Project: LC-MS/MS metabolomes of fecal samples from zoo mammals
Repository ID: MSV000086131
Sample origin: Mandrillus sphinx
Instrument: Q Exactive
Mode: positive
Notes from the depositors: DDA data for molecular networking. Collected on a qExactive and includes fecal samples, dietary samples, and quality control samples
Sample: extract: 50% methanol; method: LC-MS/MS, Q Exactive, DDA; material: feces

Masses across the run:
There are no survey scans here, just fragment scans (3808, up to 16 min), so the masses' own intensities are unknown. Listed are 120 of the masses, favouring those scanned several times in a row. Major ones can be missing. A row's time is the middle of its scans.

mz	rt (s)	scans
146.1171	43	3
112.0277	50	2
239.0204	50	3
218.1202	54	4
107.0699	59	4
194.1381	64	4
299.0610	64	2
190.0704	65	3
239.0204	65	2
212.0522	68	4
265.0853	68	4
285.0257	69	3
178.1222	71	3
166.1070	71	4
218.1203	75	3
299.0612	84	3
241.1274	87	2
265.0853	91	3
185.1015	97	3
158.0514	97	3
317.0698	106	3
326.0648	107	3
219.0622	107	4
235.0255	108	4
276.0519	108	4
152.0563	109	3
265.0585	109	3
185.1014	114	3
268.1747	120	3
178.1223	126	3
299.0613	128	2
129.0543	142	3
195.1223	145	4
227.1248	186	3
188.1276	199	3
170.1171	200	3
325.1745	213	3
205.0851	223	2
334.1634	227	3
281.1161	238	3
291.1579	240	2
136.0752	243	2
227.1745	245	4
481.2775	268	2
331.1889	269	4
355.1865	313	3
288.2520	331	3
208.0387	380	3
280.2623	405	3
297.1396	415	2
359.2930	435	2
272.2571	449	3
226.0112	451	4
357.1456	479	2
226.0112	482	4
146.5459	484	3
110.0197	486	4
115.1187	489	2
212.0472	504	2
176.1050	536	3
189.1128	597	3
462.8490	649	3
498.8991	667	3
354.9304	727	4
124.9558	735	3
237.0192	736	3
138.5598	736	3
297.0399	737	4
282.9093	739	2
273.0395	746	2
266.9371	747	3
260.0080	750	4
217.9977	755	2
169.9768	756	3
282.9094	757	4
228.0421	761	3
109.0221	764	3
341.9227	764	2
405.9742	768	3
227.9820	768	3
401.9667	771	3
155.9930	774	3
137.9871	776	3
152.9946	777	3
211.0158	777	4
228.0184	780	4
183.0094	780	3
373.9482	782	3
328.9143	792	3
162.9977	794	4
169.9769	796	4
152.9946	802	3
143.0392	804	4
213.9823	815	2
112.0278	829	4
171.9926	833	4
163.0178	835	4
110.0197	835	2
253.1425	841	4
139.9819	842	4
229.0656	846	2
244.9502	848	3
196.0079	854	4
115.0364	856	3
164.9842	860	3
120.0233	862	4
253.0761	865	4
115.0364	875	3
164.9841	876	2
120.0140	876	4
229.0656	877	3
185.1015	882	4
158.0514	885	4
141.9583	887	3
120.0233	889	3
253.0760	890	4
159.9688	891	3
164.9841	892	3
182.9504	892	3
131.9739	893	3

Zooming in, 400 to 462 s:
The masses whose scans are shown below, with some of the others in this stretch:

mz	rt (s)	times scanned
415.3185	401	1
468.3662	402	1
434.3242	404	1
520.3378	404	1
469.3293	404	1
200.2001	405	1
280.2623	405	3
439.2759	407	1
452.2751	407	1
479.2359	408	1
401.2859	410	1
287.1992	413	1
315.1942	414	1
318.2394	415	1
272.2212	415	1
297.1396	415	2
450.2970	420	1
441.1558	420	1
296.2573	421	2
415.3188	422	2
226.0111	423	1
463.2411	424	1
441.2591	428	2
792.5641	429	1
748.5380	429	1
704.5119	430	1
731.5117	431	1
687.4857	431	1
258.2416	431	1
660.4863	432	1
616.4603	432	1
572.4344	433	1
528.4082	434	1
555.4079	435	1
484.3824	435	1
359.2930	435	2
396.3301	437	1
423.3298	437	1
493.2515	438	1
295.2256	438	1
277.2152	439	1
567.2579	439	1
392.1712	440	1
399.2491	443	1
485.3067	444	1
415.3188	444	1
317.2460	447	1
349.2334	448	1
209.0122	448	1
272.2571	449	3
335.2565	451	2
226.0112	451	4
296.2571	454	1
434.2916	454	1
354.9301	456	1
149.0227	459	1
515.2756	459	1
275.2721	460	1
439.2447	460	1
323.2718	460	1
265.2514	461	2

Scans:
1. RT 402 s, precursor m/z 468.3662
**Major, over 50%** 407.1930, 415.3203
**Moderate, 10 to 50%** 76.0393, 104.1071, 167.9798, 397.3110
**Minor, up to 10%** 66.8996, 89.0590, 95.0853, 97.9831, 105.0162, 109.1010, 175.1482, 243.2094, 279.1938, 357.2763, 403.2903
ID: Best ion formula, uncertain: C27H50NO5+.
Peak formulas, by exact mass:
m/z 415.3203 C27H43O3+ (2 H2O + NH3 lost)
m/z 397.3110 C27H41O2+
m/z 175.1482 C13H19+
m/z 109.1010 C8H13+
m/z 95.0853 C7H11+

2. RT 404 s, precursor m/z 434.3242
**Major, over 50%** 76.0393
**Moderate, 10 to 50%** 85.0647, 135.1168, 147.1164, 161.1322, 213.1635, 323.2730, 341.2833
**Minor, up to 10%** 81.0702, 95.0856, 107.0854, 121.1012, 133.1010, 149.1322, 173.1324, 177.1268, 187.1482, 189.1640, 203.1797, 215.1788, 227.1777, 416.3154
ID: Glycolithocholic acid, CC(CCC(=O)NCC(=O)O)C1CCC2C3CCC4CC(O)CCC4(C)C3CCC12C or a close isomer (C26H43NO4, [M+H]+). Likely class: Steroids and steroid derivatives.
Peak formulas, by exact mass:
m/z 416.3154 C26H42NO3+ (H2O lost)
m/z 341.2833 C24H37O+ (C2H7NO3 lost)
m/z 323.2730 C24H35+
m/z 215.1788 C16H23+
m/z 213.1635 C16H21+
m/z 203.1797 C15H23+
m/z 189.1640 C14H21+
m/z 187.1482 C14H19+
m/z 161.1322 C12H17+
m/z 149.1322 C11H17+
m/z 147.1164 C11H15+
m/z 135.1168 C10H15+
m/z 133.1010 C10H13+
m/z 121.1012 C9H13+
m/z 107.0854 C8H11+
m/z 95.0856 C7H11+
m/z 85.0647 C5H9O+
m/z 76.0393 C2H6NO2+
Candidates for C26H43NO4 [M+H]+, with the chance of each:
30% Glycolithocholic acid, CC(CCC(=O)NCC(=O)O)C1CCC2C3CCC4CC(O)CCC4(C)C3CCC12C
4% CC(CC(O)C(=O)NCC(=O)O)C1CCC2C3CCC4CCCCC4(C)C3CCC12C
66% something else

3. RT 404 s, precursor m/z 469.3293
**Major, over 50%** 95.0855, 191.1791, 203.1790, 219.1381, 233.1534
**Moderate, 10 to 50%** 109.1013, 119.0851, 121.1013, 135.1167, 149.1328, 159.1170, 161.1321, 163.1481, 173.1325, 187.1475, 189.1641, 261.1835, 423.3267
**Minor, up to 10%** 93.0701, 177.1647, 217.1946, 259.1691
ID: The ion is C30H45O4+. Likely class: Prenol lipids.
Peak formulas, by exact mass:
m/z 423.3267 C29H43O2+ (CH2O2 lost)
m/z 259.1691 C17H23O2+
m/z 233.1534 C15H21O2+
m/z 219.1381 C14H19O2+
m/z 217.1946 C16H25+
m/z 203.1790 C15H23+
m/z 191.1791 C14H23+
m/z 189.1641 C14H21+
m/z 187.1475 C14H19+
m/z 173.1325 C13H17+
m/z 163.1481 C12H19+
m/z 161.1321 C12H17+
m/z 159.1170 C12H15+
m/z 149.1328 C11H17+
m/z 135.1167 C10H15+
m/z 121.1013 C9H13+
m/z 119.0851 C9H11+
m/z 109.1013 C8H13+
m/z 95.0855 C7H11+
m/z 93.0701 C7H9+

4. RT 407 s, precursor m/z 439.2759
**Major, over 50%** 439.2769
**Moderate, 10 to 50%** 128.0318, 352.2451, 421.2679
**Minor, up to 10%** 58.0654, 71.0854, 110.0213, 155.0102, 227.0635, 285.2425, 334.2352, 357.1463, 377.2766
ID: Ion C21H40N2NaO6+, likely [M+Na]+ of C21H40N2O6; structure open. Likely class: Carboxylic acids and derivatives.
Peak formulas, by exact mass:
m/z 439.2769 precursor
m/z 421.2679 C21H38N2NaO5+ (H2O lost)
m/z 377.2766 C20H38N2NaO3+ (CH2O3 lost)
m/z 352.2451 C18H35NNaO4+ (C3H5NO2 lost)
m/z 334.2352 C18H33NNaO3+ (C3H7NO3 lost)
m/z 285.2425 C17H33O3+ (C4H7N2NaO3 lost)
m/z 227.0635 C7H12N2NaO5+
m/z 128.0318 C3H7NNaO3+
m/z 110.0213 C3H5NNaO2+
m/z 58.0654 C3H8N+
Candidates for C21H40N2O6 [M+Na]+, with the chance of each:
7% CCCCCCCCCCCCCC(O)CC(=O)NCC(=O)NC(CO)C(=O)O (in silico)
5% CC(C)CCCCCCCCCCC(O)CC(=O)NCC(=O)NC(CO)C(=O)O (in silico)
88% something else

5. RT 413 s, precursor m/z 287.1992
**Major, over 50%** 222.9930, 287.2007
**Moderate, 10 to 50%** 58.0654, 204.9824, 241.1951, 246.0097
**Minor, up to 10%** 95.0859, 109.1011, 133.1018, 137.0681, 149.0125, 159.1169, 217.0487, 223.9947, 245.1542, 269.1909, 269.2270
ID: Best ion formula, uncertain: C19H27O2+.

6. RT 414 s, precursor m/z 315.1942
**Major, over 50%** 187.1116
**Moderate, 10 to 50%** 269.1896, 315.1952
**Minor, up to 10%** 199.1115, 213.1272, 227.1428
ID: Putatively 1,4a-dimethyl-9-oxo-7-propan-2-yl-3,4,10,10a-tetrahydro-2H-phenanthrene-1-carboxylic acid (C20H26O3, [M+H]+): CC(C)c1ccc2c(c1)C(=O)CC1C(C)(C(=O)O)CCCC21C. Class: Lipids and lipid-like molecules / Prenol lipids.
Peak formulas, by exact mass:
m/z 315.1952 precursor
m/z 269.1896 C19H25O+ (CH2O2 lost)
m/z 227.1428 C16H19O+ (C4H8O2 lost)
m/z 213.1272 C15H17O+ (C5H10O2 lost)
m/z 199.1115 C14H15O+ (C6H12O2 lost)
m/z 187.1116 C13H15O+ (C7H12O2 lost)

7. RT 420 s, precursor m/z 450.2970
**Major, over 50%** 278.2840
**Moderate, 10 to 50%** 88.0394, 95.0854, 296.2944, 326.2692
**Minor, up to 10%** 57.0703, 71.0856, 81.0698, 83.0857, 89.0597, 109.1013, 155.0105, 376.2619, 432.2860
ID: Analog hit: LPE O-18:2 | [M+H]+ | delta -14.0157 | -CH2. Ion C22H45NO6P+, neutral C22H44NO6P. The scaffold is a hypothesis.
Peak formulas, by exact mass:
m/z 432.2860 C22H43NO5P+ (H2O lost)
m/z 376.2619 C19H39NO4P+ (C3H6O2 lost)
m/z 296.2944 C19H38NO+ (C3H7O5P lost)
m/z 278.2840 C19H36N+ (C3H9O6P lost)
m/z 155.0105 C3H8O5P+
m/z 109.1013 C8H13+
m/z 95.0854 C7H11+
m/z 83.0857 C6H11+
m/z 81.0698 C6H9+
m/z 71.0856 C5H11+
m/z 57.0703 C4H9+

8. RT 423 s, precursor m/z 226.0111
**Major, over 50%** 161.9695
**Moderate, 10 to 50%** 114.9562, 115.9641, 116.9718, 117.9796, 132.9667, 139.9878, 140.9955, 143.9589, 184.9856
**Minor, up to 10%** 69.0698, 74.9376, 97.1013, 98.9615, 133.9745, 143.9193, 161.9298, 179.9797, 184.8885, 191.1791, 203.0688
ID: Reads as inorganic or metal-containing ion.

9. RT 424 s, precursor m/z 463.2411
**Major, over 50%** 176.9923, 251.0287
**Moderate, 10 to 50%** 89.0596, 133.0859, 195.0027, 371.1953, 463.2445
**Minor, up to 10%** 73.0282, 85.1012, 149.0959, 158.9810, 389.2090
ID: Tentatively the lipid LPG O-14:1 (C20H41O8P, [M+Na]+). A better scan would help confirm this.
Peak formulas, by exact mass:
m/z 463.2445 precursor
m/z 371.1953 C17H33NaO5P+ (C3H8O3 lost)
m/z 251.0287 C6H13NaO7P+
m/z 195.0027 C3H9NaO6P+
m/z 176.9923 C3H7NaO5P+
m/z 133.0859 C6H13O3+
m/z 89.0596 C4H9O2+

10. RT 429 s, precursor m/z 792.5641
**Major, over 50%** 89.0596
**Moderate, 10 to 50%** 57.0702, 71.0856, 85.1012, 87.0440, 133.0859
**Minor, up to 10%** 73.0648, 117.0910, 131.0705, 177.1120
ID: [M+NH4]+ of C38H78O15; probably CCCCCCCCCCOCCOCCOCCOCCOCCOCCOCCOCCOCCOCCOCCOCCOCCOCCO or a near isomer. Likely class: Organooxygen compounds.
Peak formulas, by exact mass:
m/z 177.1120 C8H17O4+
m/z 133.0859 C6H13O3+
m/z 117.0910 C6H13O2+
m/z 89.0596 C4H9O2+
m/z 87.0440 C4H7O2+
m/z 85.1012 C6H13+
m/z 73.0648 C4H9O+
m/z 71.0856 C5H11+
m/z 57.0702 C4H9+

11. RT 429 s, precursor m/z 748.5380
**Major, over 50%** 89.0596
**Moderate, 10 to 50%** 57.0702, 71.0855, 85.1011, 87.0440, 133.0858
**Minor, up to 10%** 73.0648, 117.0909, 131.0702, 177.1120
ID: Tentatively CCCCCCCCCCOCCOCCOCCOCCOCCOCCOCCOCCOCCOCCOCCOCCOCCO or a related isomer (C36H74O14, [M+NH4]+). Likely class: Organooxygen compounds.
Peak formulas, by exact mass:
m/z 177.1120 C8H17O4+
m/z 133.0858 C6H13O3+
m/z 117.0909 C6H13O2+
m/z 89.0596 C4H9O2+
m/z 87.0440 C4H7O2+
m/z 85.1011 C6H13+
m/z 73.0648 C4H9O+
m/z 71.0855 C5H11+
m/z 57.0702 C4H9+

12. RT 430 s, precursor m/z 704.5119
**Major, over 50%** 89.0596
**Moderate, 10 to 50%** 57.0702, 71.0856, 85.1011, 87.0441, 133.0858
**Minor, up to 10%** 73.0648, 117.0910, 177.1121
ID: Tentatively CCCCCCCCCCOCCOCCOCCOCCOCCOCCOCCOCCOCCOCCOCCOCCO or a related isomer (C34H70O13, [M+NH4]+). Likely class: Organooxygen compounds.
Peak formulas, by exact mass:
m/z 177.1121 C8H17O4+
m/z 133.0858 C6H13O3+
m/z 117.0910 C6H13O2+
m/z 89.0596 C4H9O2+
m/z 87.0441 C4H7O2+
m/z 85.1011 C6H13+
m/z 73.0648 C4H9O+
m/z 71.0856 C5H11+
m/z 57.0702 C4H9+

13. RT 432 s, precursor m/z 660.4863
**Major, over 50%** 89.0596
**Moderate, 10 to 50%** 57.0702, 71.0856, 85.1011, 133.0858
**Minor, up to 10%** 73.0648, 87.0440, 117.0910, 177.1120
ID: Tentatively CCCCCCCCCCOCCOCCOCCOCCOCCOCCOCCOCCOCCOCCOCCO or a related isomer (C32H66O12, [M+NH4]+). Likely class: Organooxygen compounds.
Peak formulas, by exact mass:
m/z 177.1120 C8H17O4+
m/z 133.0858 C6H13O3+
m/z 89.0596 C4H9O2+
m/z 87.0440 C4H7O2+
m/z 85.1011 C6H13+
m/z 73.0648 C4H9O+
m/z 71.0856 C5H11+
m/z 57.0702 C4H9+

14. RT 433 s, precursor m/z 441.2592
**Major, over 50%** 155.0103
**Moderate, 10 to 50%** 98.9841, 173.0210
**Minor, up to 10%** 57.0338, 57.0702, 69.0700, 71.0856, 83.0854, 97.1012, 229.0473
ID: Appears at about the same time as scan 9, and together they fit one molecule, C20H41O8P, as [M+Na]+ there and [M+H]+ here. Tentatively the lipid LPG O-14:1 (C20H41O8P, [M+H]+).
Peak formulas, by exact mass:
m/z 229.0473 C6H14O7P+
m/z 173.0210 C3H10O6P+
m/z 155.0103 C3H8O5P+
m/z 98.9841 H4O4P+
m/z 97.1012 C7H13+
m/z 83.0854 C6H11+
m/z 69.0700 C5H9+
m/z 57.0702 C4H9+
m/z 57.0338 C3H5O+

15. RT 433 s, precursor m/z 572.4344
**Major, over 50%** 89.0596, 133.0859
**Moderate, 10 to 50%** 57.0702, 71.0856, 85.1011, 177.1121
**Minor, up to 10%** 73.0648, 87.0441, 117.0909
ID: Tentatively CCCCCCCCCCOCCOCCOCCOCCOCCOCCOCCOCCOCCO or a related isomer (C28H58O10, [M+NH4]+).
Peak formulas, by exact mass:
m/z 177.1121 C8H17O4+
m/z 133.0859 C6H13O3+
m/z 89.0596 C4H9O2+
m/z 87.0441 C4H7O2+
m/z 85.1011 C6H13+
m/z 71.0856 C5H11+
m/z 57.0702 C4H9+

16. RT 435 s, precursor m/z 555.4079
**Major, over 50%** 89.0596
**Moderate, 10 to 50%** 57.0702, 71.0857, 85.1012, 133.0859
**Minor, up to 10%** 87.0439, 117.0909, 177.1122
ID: Comes out with scan 15, and together they fit one molecule, C28H58O10, as [M+NH4]+ there and [M+H]+ here. Tentatively CCCCCCCCCCOCCOCCOCCOCCOCCOCCOCCOCCOCCO or a related isomer (C28H58O10, [M+H]+). Likely class: Organooxygen compounds.
Peak formulas, by exact mass:
m/z 177.1122 C8H17O4+
m/z 133.0859 C6H13O3+
m/z 89.0596 C4H9O2+
m/z 87.0439 C4H7O2+
m/z 85.1012 C6H13+
m/z 71.0857 C5H11+
m/z 57.0702 C4H9+

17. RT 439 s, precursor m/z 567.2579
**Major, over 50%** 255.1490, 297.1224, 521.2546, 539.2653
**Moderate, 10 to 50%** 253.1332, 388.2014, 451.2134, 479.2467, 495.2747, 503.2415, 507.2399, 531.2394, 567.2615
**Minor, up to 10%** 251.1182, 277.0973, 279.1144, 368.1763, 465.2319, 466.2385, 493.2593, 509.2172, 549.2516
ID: Ion C33H35N4O5+, likely [M+H]+ of C33H34N4O5; structure open. Likely class: Tetrapyrroles and derivatives.
Peak formulas, by exact mass:
m/z 567.2615 precursor
m/z 539.2653 C32H35N4O4+ (CO lost)
m/z 531.2394 C33H31N4O3+ (2 H2O lost)
m/z 521.2546 C32H33N4O3+ (CH2O2 lost)
m/z 509.2172 C30H29N4O4+ (C3H6O lost)
m/z 503.2415 C29H33N3O5+•
m/z 495.2747 C31H35N4O2+ (C2O3 lost)
m/z 493.2593 C31H33N4O2+ (C2H2O3 lost)
m/z 479.2467 C32H33NO3+•
m/z 466.2385 C31H32NO3+ (C2H3N3O2 lost)
m/z 451.2134 C28H27N4O2+ (C5H8O3 lost)
m/z 388.2014 C24H26N3O2+ (C9H9NO3 lost)
m/z 368.1763 C24H22N3O+ (C9H13NO4 lost)
m/z 297.1224 C17H17N2O3+
m/z 277.0973 C17H13N2O2+
m/z 255.1490 C16H19N2O+
m/z 253.1332 C16H17N2O+
m/z 251.1182 C16H15N2O+

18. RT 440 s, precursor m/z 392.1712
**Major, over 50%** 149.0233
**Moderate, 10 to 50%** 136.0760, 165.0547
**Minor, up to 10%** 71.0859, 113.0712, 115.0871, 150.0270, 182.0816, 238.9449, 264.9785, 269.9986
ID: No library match. No formula scored well. Small ions: 136.0760 C8H10NO+, 113.0712 C5H9N2O+, 71.0859 C5H11+.

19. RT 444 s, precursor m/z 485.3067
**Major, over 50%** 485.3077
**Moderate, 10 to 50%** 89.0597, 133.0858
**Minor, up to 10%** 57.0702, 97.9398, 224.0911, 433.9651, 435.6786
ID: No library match. Formula candidates: C24H46NaO8+, score 0.35. Small ions: 133.0858 C6H13O3+, 89.0597 C4H9O2+, 57.0702 C4H9+.

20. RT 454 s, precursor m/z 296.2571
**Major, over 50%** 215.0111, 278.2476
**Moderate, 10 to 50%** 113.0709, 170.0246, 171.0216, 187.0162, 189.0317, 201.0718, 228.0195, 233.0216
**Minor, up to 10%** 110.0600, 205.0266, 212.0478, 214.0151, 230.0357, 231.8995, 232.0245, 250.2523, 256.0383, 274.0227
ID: The ion is C18H34NO2+. Some main peaks are unassigned, so the spectrum may be mixed.

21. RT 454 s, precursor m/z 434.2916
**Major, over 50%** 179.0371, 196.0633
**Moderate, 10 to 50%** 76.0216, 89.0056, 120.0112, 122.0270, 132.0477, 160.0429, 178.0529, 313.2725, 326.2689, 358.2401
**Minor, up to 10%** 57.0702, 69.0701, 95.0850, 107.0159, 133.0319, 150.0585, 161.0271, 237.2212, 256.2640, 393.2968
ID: Ion C22H44NO5S+, likely [M+H]+ of C22H43NO5S; structure open. Likely class: Carboxylic acids and derivatives.
Peak formulas, by exact mass:
m/z 358.2401 C19H36NO3S+ (C3H8O2 lost)
m/z 326.2689 C19H36NO3+ (C3H8O2S lost)
m/z 313.2725 C19H37O3+ (C3H7NO2S lost)
m/z 256.2640 C16H34NO+ (C6H10O4S lost)
m/z 196.0633 C6H14NO4S+
m/z 179.0371 C6H11O4S+
m/z 178.0529 C6H12NO3S+
m/z 160.0429 C6H10NO2S+
m/z 150.0585 C5H12NO2S+
m/z 133.0319 C5H9O2S+
m/z 132.0477 C5H10NOS+
m/z 122.0270 C3H8NO2S+
m/z 120.0112 C3H6NO2S+
m/z 107.0159 C3H7O2S+
m/z 89.0056 C3H5OS+
m/z 76.0216 C2H6NS+
m/z 57.0702 C4H9+
Candidates for C22H43NO5S [M+H]+, with the chance of each:
50% CCCCCCCCCCCCCCCC(=O)NC(CSCC(O)CO)C(=O)O
9% CCCCCCCCCCCCCCCC(=O)NC(CSC(CO)CO)C(=O)O
41% something else

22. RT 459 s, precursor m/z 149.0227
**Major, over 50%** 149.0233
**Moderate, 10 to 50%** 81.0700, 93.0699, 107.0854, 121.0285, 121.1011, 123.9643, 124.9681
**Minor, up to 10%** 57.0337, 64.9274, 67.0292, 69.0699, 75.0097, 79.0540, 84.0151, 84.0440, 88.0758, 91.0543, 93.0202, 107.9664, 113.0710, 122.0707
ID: The ion is C8H5O3+.

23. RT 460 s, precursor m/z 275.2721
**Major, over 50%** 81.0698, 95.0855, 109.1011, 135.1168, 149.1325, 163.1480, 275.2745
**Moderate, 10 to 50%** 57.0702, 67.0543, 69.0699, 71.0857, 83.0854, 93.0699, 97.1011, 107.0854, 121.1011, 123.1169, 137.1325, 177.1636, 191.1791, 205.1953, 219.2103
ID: The ion is C20H35+.
Peak formulas, by exact mass:
m/z 275.2745 precursor
m/z 219.2103 C16H27+ (C4H8 lost)
m/z 205.1953 C15H25+ (C5H10 lost)
m/z 191.1791 C14H23+ (C6H12 lost)
m/z 177.1636 C13H21+ (C7H14 lost)
m/z 163.1480 C12H19+ (C8H16 lost)
m/z 149.1325 C11H17+ (C9H18 lost)
m/z 137.1325 C10H17+ (C10H18 lost)
m/z 135.1168 C10H15+ (C10H20 lost)
m/z 123.1169 C9H15+ (C11H20 lost)
m/z 121.1011 C9H13+ (C11H22 lost)
m/z 109.1011 C8H13+ (C12H22 lost)
m/z 107.0854 C8H11+ (C12H24 lost)
m/z 97.1011 C7H13+ (C13H22 lost)
m/z 95.0855 C7H11+ (C13H24 lost)
m/z 93.0699 C7H9+ (C13H26 lost)
m/z 83.0854 C6H11+ (C14H24 lost)
m/z 81.0698 C6H9+ (C14H26 lost)
m/z 71.0857 C5H11+
m/z 69.0699 C5H9+
m/z 67.0543 C5H7+
m/z 57.0702 C4H9+

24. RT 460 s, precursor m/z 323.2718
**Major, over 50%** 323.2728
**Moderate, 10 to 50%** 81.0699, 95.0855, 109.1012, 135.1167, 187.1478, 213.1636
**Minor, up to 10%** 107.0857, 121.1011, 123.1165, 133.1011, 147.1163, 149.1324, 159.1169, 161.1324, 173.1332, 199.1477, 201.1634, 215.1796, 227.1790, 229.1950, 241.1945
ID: The ion is C24H35+.
Peak formulas, by exact mass:
m/z 323.2728 precursor
m/z 241.1945 C18H25+ (C6H10 lost)
m/z 229.1950 C17H25+ (C7H10 lost)
m/z 227.1790 C17H23+ (C7H12 lost)
m/z 215.1796 C16H23+ (C8H12 lost)
m/z 213.1636 C16H21+ (C8H14 lost)
m/z 201.1634 C15H21+ (C9H14 lost)
m/z 199.1477 C15H19+ (C9H16 lost)
m/z 187.1478 C14H19+ (C10H16 lost)
m/z 173.1332 C13H17+ (C11H18 lost)
m/z 161.1324 C12H17+ (C12H18 lost)
m/z 159.1169 C12H15+ (C12H20 lost)
m/z 149.1324 C11H17+ (C13H18 lost)
m/z 147.1163 C11H15+ (C13H20 lost)
m/z 135.1167 C10H15+ (C14H20 lost)
m/z 133.1011 C10H13+ (C14H22 lost)
m/z 123.1165 C9H15+
m/z 121.1011 C9H13+
m/z 109.1012 C8H13+
m/z 107.0857 C8H11+
m/z 95.0855 C7H11+
m/z 81.0699 C6H9+

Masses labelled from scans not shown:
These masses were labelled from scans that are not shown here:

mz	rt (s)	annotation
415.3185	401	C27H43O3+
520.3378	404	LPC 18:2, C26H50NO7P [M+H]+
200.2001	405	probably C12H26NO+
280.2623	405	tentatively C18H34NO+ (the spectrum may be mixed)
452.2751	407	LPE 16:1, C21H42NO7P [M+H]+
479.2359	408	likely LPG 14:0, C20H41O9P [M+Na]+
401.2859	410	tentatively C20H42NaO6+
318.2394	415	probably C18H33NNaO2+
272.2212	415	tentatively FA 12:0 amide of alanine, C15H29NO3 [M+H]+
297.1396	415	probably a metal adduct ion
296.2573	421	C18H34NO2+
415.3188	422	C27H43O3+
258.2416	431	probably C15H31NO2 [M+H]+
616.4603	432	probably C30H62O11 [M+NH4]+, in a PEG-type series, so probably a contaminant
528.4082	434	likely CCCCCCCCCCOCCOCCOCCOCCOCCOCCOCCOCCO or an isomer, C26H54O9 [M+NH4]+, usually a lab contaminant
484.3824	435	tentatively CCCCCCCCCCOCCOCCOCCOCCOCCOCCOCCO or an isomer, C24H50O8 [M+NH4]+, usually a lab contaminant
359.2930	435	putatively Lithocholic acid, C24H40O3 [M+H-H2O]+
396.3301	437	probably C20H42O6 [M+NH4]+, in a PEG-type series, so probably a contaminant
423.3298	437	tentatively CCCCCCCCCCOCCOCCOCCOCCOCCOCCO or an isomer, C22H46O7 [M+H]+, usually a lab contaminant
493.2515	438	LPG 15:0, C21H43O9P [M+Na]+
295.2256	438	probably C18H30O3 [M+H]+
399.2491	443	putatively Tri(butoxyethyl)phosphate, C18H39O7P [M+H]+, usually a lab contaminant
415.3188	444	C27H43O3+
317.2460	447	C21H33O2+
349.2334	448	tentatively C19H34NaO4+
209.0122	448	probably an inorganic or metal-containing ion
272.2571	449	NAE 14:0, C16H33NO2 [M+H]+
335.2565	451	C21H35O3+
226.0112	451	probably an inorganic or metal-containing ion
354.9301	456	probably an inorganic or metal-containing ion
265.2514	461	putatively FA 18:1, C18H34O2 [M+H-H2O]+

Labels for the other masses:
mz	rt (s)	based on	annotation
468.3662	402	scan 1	tentatively C27H50NO5+
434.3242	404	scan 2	Glycolithocholic acid or an isomer, C26H43NO4 [M+H]+
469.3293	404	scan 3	C30H45O4+
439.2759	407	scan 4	probably C21H40N2O6 [M+Na]+
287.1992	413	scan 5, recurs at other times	tentatively C19H27O2+ (perhaps background, or a peak's tail)
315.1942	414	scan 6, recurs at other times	putatively 1,4a-dimethyl-9-oxo-7-propan-2-yl-3,4,10,10a-tetrahydro-2H-phenanthrene-1-carboxylic acid, C20H26O3 [M+H]+ (perhaps background, or a peak's tail)
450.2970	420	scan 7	probably C22H44NO6P [M+H]+
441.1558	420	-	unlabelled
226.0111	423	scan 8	probably an inorganic or metal-containing ion
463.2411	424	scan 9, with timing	probably [M+Na]+ of the molecule that gives 441.2591 (tentatively LPG O-14:1)
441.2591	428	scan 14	tentatively LPG O-14:1, C20H41O8P [M+H]+
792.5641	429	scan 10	likely CCCCCCCCCCOCCOCCOCCOCCOCCOCCOCCOCCOCCOCCOCCOCCOCCOCCO or an isomer, C38H78O15 [M+NH4]+, usually a lab contaminant
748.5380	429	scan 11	tentatively CCCCCCCCCCOCCOCCOCCOCCOCCOCCOCCOCCOCCOCCOCCOCCOCCO or an isomer, C36H74O14 [M+NH4]+, usually a lab contaminant
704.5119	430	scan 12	tentatively CCCCCCCCCCOCCOCCOCCOCCOCCOCCOCCOCCOCCOCCOCCOCCO or an isomer, C34H70O13 [M+NH4]+, usually a lab contaminant
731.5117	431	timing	probably [M+H]+ of the molecule that gives 748.5380 (C36H74O14), usually a lab contaminant
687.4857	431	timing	probably [M+H]+ of the molecule that gives 704.5119 (C34H70O13), usually a lab contaminant
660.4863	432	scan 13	tentatively CCCCCCCCCCOCCOCCOCCOCCOCCOCCOCCOCCOCCOCCOCCO or an isomer, C32H66O12 [M+NH4]+, usually a lab contaminant
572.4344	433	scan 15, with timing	probably [M+NH4]+ of the molecule that gives 555.4079 (tentatively CCCCCCCCCCOCCOCCOCCOCCOCCOCCOCCOCCOCCO or an isomer), usually a lab contaminant
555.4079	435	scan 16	tentatively CCCCCCCCCCOCCOCCOCCOCCOCCOCCOCCOCCOCCO or an isomer, C28H58O10 [M+H]+, usually a lab contaminant
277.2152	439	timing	probably [M+H-H2O]+ of the molecule that gives 295.2256 (C18H30O3)
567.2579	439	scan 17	probably C33H34N4O5 [M+H]+
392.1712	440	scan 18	unlabelled
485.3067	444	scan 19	unlabelled
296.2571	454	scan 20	probably C18H34NO2+ (the spectrum may be mixed)
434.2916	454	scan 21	probably C22H43NO5S [M+H]+
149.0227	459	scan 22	probably C8H5O3+
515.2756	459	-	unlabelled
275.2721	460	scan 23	C20H35+
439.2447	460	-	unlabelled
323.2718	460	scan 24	C24H35+

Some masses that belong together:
- At 428 s, 2 masses probably come from one molecule, tentatively LPG O-14:1 (C20H41O8P): 441.2591 [M+H]+ and 463.2411 [M+Na]+.
- At 429 s, 2 masses probably come from one molecule, tentatively CCCCCCCCCCOCCOCCOCCOCCOCCOCCOCCOCCOCCOCCOCCOCCOCCO or an isomer (C36H74O14), usually a lab contaminant: 748.5380 [M+NH4]+ and 731.5117 [M+H]+.
- At 430 s, 2 masses probably come from one molecule, tentatively CCCCCCCCCCOCCOCCOCCOCCOCCOCCOCCOCCOCCOCCOCCOCCO or an isomer (C34H70O13), usually a lab contaminant: 704.5119 [M+NH4]+ and 687.4857 [M+H]+.
- At 435 s, 2 masses probably come from one molecule, tentatively CCCCCCCCCCOCCOCCOCCOCCOCCOCCOCCOCCOCCO or an isomer (C28H58O10), usually a lab contaminant: 555.4079 [M+H]+ and 572.4344 [M+NH4]+.
- At 438 s, 2 masses probably come from one molecule, C18H30O3: 295.2256 [M+H]+ and 277.2152 [M+H-H2O]+.